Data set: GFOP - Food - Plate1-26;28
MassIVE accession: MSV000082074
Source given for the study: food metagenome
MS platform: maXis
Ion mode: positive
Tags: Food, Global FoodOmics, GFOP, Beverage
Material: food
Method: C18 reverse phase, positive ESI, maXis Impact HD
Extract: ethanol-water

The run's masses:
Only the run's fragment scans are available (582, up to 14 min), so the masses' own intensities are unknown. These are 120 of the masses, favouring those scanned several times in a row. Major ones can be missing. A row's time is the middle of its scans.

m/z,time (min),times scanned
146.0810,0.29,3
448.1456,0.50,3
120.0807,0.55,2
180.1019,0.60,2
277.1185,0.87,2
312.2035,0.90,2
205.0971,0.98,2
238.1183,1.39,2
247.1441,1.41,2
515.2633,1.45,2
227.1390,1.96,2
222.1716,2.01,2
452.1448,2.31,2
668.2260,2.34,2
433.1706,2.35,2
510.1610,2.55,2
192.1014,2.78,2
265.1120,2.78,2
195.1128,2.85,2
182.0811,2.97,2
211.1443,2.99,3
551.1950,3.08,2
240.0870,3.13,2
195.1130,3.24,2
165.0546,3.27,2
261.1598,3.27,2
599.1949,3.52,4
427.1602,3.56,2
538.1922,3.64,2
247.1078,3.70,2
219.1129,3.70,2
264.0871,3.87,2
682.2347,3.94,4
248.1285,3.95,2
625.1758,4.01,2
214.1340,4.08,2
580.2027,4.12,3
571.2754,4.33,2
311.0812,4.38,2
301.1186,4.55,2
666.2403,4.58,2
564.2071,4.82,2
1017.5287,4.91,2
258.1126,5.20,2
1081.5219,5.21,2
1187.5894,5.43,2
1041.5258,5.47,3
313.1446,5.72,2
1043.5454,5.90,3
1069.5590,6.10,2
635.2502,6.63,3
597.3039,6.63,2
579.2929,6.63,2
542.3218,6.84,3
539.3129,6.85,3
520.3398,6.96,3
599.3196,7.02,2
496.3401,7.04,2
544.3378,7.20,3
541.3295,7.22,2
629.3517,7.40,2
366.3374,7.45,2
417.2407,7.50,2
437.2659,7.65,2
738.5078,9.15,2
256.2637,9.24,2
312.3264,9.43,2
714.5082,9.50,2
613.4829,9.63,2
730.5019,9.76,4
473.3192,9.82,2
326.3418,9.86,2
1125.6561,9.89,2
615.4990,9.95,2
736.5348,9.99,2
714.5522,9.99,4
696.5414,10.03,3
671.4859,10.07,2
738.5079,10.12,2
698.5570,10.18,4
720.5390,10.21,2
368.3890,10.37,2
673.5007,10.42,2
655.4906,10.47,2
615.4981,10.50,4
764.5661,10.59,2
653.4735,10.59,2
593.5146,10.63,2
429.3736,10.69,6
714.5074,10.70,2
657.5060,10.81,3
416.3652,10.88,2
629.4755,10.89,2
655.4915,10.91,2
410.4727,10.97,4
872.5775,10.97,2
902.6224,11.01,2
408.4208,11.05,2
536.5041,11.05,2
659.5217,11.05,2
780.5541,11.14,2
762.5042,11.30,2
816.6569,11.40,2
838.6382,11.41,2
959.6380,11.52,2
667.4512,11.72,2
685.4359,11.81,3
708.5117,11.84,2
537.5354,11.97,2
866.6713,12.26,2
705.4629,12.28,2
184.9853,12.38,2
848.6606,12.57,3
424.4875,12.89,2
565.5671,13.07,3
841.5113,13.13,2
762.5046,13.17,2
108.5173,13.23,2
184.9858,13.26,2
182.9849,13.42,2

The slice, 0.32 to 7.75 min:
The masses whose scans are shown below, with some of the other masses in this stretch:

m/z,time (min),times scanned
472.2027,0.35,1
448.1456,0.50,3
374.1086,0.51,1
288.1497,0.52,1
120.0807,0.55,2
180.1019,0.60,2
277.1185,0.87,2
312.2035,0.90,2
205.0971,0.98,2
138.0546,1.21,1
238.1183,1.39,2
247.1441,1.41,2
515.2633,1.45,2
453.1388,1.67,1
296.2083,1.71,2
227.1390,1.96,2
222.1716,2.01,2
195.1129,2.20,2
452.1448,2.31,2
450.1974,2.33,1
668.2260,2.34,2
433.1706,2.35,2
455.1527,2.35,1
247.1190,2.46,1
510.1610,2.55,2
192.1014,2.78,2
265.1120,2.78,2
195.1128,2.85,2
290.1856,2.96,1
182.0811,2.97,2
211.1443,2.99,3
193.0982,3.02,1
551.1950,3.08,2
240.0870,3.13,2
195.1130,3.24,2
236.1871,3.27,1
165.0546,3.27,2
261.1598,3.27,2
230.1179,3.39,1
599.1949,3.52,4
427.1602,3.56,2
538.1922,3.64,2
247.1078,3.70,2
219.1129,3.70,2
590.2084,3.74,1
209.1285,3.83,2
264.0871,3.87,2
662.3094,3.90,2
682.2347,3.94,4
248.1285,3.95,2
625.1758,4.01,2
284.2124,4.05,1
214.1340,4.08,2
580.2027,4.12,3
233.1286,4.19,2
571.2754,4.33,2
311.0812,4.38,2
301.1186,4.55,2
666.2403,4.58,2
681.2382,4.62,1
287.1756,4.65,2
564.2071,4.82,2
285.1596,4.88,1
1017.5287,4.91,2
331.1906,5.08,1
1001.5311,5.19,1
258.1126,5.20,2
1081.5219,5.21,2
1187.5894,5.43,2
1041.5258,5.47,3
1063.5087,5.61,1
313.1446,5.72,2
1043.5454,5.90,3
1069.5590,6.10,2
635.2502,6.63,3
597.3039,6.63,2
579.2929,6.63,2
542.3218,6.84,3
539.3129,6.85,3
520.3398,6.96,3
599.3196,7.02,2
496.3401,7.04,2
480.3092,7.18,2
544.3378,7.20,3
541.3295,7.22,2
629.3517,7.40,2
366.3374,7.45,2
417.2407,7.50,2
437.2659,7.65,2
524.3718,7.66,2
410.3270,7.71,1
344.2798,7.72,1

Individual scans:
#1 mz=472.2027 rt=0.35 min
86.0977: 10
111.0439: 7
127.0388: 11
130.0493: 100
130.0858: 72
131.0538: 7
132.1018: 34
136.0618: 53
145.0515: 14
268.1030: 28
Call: C18H34NO13+; most likely C18H33NO13 as [M+H]+. No structure assigned. This scan alone may not settle the call.

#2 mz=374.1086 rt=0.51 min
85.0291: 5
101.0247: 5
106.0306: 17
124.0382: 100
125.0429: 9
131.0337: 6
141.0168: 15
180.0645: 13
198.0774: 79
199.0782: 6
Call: C15H20NO10+; most likely C15H19NO10 as [M+H]+. No structure assigned. Class: Organooxygen compounds. This scan alone may not settle the call.
Possible structures for C15H19NO10 [M+H]+ (probability): O=C(OCC(O)COC1OC(C(=O)O)C(O)C(O)C1O)c1cccnc1 (in silico): 0.14; O=C(OCC(CO)OC1OC(C(=O)O)C(O)C(O)C1O)c1cccnc1 (in silico): 0.06; something else: 0.80

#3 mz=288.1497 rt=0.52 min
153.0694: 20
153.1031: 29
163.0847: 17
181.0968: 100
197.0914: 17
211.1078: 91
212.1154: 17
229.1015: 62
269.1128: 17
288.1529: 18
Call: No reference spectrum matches. No formula scored well.

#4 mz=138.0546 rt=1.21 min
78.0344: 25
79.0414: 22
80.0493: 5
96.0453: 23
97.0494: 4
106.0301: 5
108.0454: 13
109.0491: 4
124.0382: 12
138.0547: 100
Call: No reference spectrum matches. No formula scored well. Neutral losses: C2H4O2 to 78.0344. Fragments with one fitting formula: 80.0493 C5H6N+.

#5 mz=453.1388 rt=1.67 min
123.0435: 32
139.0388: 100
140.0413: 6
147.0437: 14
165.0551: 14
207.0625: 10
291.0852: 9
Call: Tentatively Catechin 7-O-glucopyranoside, OCC1OC(Oc2cc(O)c3c(c2)OC(c2ccc(O)c(O)c2)C(O)C3)C(O)C(O)C1O or a related isomer (C21H24O11, [M+H]+).

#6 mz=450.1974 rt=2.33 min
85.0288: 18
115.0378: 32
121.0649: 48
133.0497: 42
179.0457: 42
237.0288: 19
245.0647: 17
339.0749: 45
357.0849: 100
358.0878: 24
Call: Peaks explained: 133.0497 C5H9O4+, 121.0649 C8H9O+, 85.0288 C4H5O2+. Composition C19H32NO11+; not identified further.

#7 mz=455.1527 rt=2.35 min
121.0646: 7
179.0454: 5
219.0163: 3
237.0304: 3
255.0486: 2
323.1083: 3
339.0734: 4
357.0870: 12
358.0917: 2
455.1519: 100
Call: Composition C19H28NaO11+; not identified further. This ion alone may not settle the call.

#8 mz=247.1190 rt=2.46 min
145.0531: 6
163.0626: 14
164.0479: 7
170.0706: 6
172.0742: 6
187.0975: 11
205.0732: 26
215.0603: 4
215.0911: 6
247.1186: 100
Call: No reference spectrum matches. No formula scored well. Neutral losses: C2H4O2 to 187.0975. Fragments with one fitting formula: 170.0706 C10H8N3+.

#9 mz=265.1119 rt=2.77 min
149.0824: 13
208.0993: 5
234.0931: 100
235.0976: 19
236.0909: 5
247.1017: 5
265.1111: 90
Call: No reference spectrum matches. Formula candidates: C12H17N4OS+ 0.83.

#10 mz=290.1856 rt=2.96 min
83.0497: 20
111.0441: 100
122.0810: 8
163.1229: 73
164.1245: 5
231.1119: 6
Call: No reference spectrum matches. Formula candidates: C16H24N3O2+ 0.15. Fragments with one fitting formula: 163.1229 C10H15N2+, 111.0441 C6H7O2+, 83.0497 C5H7O+.

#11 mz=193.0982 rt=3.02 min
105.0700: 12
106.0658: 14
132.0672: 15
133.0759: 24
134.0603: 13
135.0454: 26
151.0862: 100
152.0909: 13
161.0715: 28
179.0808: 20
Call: Fragment formulas: 179.0808 C9H11N2O2+, 161.0715 C9H9N2O+, 151.0862 C8H11N2O+, 133.0759 C8H9N2+. C10H13N2O2+; most likely C10H12N2O2 as [M+H]+. No structure assigned.

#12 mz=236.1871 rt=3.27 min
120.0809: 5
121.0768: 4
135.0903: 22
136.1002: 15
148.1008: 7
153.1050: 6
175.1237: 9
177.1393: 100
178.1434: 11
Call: Ion formula probably C12H22N5+. This spectrum alone may not be enough to confirm it.

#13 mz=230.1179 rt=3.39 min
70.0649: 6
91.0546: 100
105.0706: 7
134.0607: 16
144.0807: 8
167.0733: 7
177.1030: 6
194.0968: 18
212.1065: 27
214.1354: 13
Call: Peaks explained: 212.1065 C14H14NO+, 194.0968 C14H12N+, 144.0807 C10H10N+, 134.0607 C8H8NO+, 105.0706 C8H9+, 91.0546 C7H7+. C14H16NO2+; most likely C14H15NO2 as [M+H]+. No structure assigned.

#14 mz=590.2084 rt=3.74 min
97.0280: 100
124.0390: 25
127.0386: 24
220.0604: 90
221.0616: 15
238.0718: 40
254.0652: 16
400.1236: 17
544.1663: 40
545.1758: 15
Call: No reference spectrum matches. No formula scored well. Neutral losses: C2H6O to 544.1663. Fragments with one fitting formula: 127.0386 C6H7O3+, 124.0390 C6H6NO2+, 97.0280 C5H5O2+.

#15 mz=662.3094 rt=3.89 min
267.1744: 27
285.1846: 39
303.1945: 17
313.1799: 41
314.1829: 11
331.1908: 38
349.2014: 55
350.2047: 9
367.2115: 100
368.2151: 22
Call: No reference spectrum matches. No formula scored well.

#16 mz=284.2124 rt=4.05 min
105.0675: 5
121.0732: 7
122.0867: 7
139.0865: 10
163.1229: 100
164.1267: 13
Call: Ion formula probably C18H26N3+.

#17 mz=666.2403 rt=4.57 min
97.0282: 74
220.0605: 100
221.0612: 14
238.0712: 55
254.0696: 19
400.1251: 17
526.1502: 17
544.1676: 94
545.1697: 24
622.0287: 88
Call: Ion formula probably C31H40NO15+.

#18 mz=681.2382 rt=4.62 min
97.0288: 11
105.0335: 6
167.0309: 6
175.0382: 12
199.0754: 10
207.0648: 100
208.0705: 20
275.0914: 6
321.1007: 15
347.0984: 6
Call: Fragment formulas: 207.0648 C11H11O4+, 199.0754 C13H11O2+, 175.0382 C10H7O3+, 97.0288 C5H5O2+. Ion formula probably C32H41O16+.

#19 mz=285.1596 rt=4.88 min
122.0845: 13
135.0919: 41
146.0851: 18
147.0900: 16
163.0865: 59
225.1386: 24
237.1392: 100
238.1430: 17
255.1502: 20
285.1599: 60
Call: Assigned ions: 237.1392 C16H17N2+, 163.0865 C9H11N2O+, 135.0919 C8H11N2+. C17H21N2O2+; most likely C17H20N2O2 as [M+H]+. No structure assigned.

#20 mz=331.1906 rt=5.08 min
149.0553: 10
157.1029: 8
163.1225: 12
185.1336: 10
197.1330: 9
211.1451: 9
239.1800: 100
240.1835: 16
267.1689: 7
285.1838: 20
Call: Ion formula probably C20H27O4+. This spectrum alone may not be enough to confirm it.

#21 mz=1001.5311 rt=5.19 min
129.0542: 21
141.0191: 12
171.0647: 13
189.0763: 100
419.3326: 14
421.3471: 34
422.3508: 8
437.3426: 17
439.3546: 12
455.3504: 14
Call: Fragments: 455.3504 C30H47O3+, 437.3426 C30H45O2+, 421.3471 C30H45O+, 189.0763 C8H13O5+, 171.0647 C8H11O4+, 129.0542 C6H9O3+. C50H81O20+; most likely C50H80O20 as [M+H]+. No structure assigned.

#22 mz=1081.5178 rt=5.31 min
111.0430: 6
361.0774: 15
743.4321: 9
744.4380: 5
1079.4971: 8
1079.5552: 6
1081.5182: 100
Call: Peaks explained: 743.4321 C40H64NaO11+, 361.0774 C14H17O11+, 111.0430 C6H7O2+. C52H82NaO22+; most likely C52H82O22 as [M+Na]+. No structure assigned.

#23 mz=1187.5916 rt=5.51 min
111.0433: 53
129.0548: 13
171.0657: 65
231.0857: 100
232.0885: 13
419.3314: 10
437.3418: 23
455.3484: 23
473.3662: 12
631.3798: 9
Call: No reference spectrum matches. No formula scored well. Fragments with one fitting formula: 129.0548 C6H9O3+.

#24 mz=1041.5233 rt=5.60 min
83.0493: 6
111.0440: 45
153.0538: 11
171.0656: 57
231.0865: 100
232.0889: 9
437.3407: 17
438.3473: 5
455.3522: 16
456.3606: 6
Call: Assigned ions: 231.0865 C10H15O6+, 171.0656 C8H11O4+, 111.0440 C6H7O2+. C52H81O21+; most likely C52H80O21 as [M+H]+. No structure assigned.

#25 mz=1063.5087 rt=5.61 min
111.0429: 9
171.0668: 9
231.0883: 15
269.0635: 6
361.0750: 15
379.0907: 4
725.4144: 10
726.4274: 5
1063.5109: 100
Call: Ion formula probably C52H80NaO21+. This ion alone may not settle the call.

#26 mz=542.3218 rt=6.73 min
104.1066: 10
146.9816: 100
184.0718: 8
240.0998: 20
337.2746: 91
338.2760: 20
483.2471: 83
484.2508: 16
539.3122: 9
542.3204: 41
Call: Fragment formulas: 483.2471 C23H41NaO7P+, 337.2746 C21H37O3+, 146.9816 C2H5NaO4P+. C26H50NNaO7P+; most likely C26H50NO7P as [M+Na]+. No structure assigned. Class: Glycerophospholipids.

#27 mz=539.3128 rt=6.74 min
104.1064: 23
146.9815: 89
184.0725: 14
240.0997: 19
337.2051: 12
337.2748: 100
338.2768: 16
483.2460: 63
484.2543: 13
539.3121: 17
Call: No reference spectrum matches. No formula scored well. Fragments with one fitting formula: 104.1064 C5H14NO+.

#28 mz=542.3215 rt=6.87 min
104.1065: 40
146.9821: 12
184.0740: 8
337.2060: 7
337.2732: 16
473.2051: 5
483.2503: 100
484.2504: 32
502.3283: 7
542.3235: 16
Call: Peaks explained: 337.2732 C21H37O3+, 104.1065 C5H14NO+. Composition C26H50NNaO7P+; not identified further.

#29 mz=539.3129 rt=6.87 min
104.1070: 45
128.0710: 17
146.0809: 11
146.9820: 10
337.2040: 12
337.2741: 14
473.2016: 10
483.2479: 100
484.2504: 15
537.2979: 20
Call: Ion formula probably C29H48O7P+. This ion alone may not settle the call.

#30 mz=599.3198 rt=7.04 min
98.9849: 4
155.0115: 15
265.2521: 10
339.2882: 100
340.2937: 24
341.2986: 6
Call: A weak lead: LPI 18:1, C27H51O12P, [M+H]+. This ion alone may not settle the call.

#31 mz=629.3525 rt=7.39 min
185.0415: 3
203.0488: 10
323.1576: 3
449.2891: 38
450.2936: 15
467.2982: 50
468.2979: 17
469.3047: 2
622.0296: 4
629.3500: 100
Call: C30H54NaO12+; most likely C30H54O12 as [M+Na]+. No structure assigned.
Possible structures for C30H54O12 [M+Na]+ (probability): CCCCCCCCC=CCCCCCCCC(=O)OCC1OC(CO)(OC2OC(CO)C(O)C(O)C2O)C(O)C1O: 0.12; CCCCCCCCC=CCCCCCCCC(=O)OCC1OC(OC2OC(CO)C(O)C(O)C2O)C(O)C(O)C1O: 0.06; CCCCCCCCC=CCCCCCCCC(=O)OC1C(O)C(CO)OC1(CO)OC1OC(CO)C(O)C(O)C1O: 0.06; CCCCCCCCC=CCCCCCCCC(=O)OCC1OC(OC2(CO)OC(CO)C(O)C2O)C(O)C(O)C1O: 0.06; CCCCCCCCC=CCCCCCCCC(=O)OCC1(OC2OC(CO)C(O)C(O)C2O)OC(CO)C(O)C1O: 0.04; something else: 0.66

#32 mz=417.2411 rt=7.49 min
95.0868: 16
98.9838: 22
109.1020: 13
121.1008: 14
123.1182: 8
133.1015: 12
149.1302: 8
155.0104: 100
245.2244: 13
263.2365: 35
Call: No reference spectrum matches. No formula scored well. Fragments with one fitting formula: 133.1015 C10H13+, 121.1008 C9H13+.

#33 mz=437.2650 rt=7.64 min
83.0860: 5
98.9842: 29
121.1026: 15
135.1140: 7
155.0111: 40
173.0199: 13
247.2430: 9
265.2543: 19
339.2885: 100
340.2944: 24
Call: C21H42O7P+; most likely C21H41O7P as [M+H]+. No structure assigned. This scan alone may not settle the call.
Possible structures for C21H41O7P [M+H]+ (probability): CCCCCCC=CCCCCCCCC(=O)OCC(O)COP(=O)(O)OCC (in silico): 0.14; something else: 0.86

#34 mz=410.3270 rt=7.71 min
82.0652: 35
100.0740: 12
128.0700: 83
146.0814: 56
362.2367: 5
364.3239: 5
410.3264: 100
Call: Assigned product ions: 146.0814 C6H12NO3+, 128.0700 C6H10NO2+, 82.0652 C5H8N+. C24H44NO4+; most likely C24H43NO4 as [M+H]+. No structure assigned.
Possible structures for C24H43NO4 [M+H]+ (probability): CCCCCCCCC=CCCCCCCCC(=O)OC1CC(C(=O)O)N(C)C1 (in silico): 0.13; CCCCCCCCC=CCCCCCCCC(=O)OC1CCNC(C(=O)O)C1 (in silico): 0.04; something else: 0.83

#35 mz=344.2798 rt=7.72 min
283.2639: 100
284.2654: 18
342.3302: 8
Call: Composition C19H38NO4+; not identified further.

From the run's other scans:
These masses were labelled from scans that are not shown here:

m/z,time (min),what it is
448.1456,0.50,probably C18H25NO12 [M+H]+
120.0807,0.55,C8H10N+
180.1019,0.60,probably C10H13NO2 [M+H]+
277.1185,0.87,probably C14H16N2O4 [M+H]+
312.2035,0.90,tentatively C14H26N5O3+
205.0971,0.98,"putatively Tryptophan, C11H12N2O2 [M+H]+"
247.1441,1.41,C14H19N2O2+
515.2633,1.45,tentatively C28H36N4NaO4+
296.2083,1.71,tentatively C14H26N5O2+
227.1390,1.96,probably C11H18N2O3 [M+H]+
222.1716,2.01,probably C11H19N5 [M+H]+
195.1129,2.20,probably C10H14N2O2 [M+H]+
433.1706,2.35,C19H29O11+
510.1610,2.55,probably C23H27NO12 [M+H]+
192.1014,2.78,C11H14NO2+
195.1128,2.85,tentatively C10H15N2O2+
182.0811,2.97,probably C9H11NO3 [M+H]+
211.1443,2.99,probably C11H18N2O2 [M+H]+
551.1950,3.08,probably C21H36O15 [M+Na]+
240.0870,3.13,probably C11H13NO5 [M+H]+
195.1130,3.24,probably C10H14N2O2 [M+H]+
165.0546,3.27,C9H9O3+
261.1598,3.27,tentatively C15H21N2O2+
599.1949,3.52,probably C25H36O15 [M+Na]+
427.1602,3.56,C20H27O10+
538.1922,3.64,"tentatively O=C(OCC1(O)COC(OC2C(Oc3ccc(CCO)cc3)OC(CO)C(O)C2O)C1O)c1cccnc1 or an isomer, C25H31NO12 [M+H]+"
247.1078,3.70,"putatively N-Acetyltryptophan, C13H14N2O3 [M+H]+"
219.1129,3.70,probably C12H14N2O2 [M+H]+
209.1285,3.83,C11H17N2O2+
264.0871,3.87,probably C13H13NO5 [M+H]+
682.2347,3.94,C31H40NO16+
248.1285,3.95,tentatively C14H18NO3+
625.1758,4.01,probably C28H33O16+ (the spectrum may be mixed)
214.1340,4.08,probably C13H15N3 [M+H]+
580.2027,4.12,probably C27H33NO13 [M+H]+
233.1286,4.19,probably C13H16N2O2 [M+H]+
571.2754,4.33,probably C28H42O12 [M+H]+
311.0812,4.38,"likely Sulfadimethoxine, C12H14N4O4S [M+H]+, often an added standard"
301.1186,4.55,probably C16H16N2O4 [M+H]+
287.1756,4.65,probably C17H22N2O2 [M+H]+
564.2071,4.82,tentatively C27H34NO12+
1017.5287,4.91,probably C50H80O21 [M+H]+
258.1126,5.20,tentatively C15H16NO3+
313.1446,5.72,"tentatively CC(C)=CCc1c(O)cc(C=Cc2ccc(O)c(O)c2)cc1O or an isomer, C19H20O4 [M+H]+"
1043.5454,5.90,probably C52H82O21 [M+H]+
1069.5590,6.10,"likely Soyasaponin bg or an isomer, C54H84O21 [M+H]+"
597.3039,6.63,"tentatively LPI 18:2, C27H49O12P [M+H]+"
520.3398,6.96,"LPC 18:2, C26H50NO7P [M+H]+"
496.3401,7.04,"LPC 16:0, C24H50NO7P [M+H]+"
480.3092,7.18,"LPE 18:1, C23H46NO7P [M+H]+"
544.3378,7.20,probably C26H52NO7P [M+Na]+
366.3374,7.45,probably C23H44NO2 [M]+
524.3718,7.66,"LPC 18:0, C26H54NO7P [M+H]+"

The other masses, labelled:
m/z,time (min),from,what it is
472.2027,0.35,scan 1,probably C18H33NO13 [M+H]+
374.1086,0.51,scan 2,probably C15H19NO10 [M+H]+
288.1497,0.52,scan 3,unlabelled
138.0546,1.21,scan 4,unlabelled
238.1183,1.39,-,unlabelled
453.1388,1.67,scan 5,"tentatively Catechin 7-O-glucopyranoside or an isomer, C21H24O11 [M+H]+"
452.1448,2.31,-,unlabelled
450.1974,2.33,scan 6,probably C19H32NO11+
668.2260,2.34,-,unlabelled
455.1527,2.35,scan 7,probably C19H28NaO11+
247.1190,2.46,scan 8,unlabelled
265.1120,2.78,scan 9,unlabelled
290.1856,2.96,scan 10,unlabelled
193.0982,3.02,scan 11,probably C10H12N2O2 [M+H]+
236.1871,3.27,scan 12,tentatively C12H22N5+
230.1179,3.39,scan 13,probably C14H15NO2 [M+H]+
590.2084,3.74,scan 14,unlabelled
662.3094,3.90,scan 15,unlabelled
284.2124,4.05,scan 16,tentatively C18H26N3+
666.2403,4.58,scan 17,tentatively C31H40NO15+
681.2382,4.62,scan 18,tentatively C32H41O16+
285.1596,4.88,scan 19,probably C17H20N2O2 [M+H]+
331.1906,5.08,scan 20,tentatively C20H27O4+
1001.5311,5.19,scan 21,probably C50H80O20 [M+H]+
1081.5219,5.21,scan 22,probably C52H82O22 [M+Na]+
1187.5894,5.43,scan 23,unlabelled
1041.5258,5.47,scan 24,probably C52H80O21 [M+H]+
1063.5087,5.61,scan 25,tentatively C52H80NaO21+
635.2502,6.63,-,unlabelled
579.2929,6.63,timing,probably [M+H-H2O]+ of the molecule that gives 597.3039 (tentatively LPI 18:2)
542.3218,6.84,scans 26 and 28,probably C26H50NO7P [M+Na]+
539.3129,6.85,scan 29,tentatively C29H48O7P+
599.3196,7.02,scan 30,"tentatively LPI 18:1, C27H51O12P [M+H]+"
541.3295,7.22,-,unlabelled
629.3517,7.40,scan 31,probably C30H54O12 [M+Na]+
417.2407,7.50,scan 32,unlabelled
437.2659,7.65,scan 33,probably C21H41O7P [M+H]+
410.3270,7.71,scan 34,probably C24H43NO4 [M+H]+
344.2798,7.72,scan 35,C19H38NO4+

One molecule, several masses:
- At 6.63 min, 2 masses probably come from one molecule, tentatively LPI 18:2 (C27H49O12P): 597.3039 [M+H]+ and 579.2929 [M+H-H2O]+.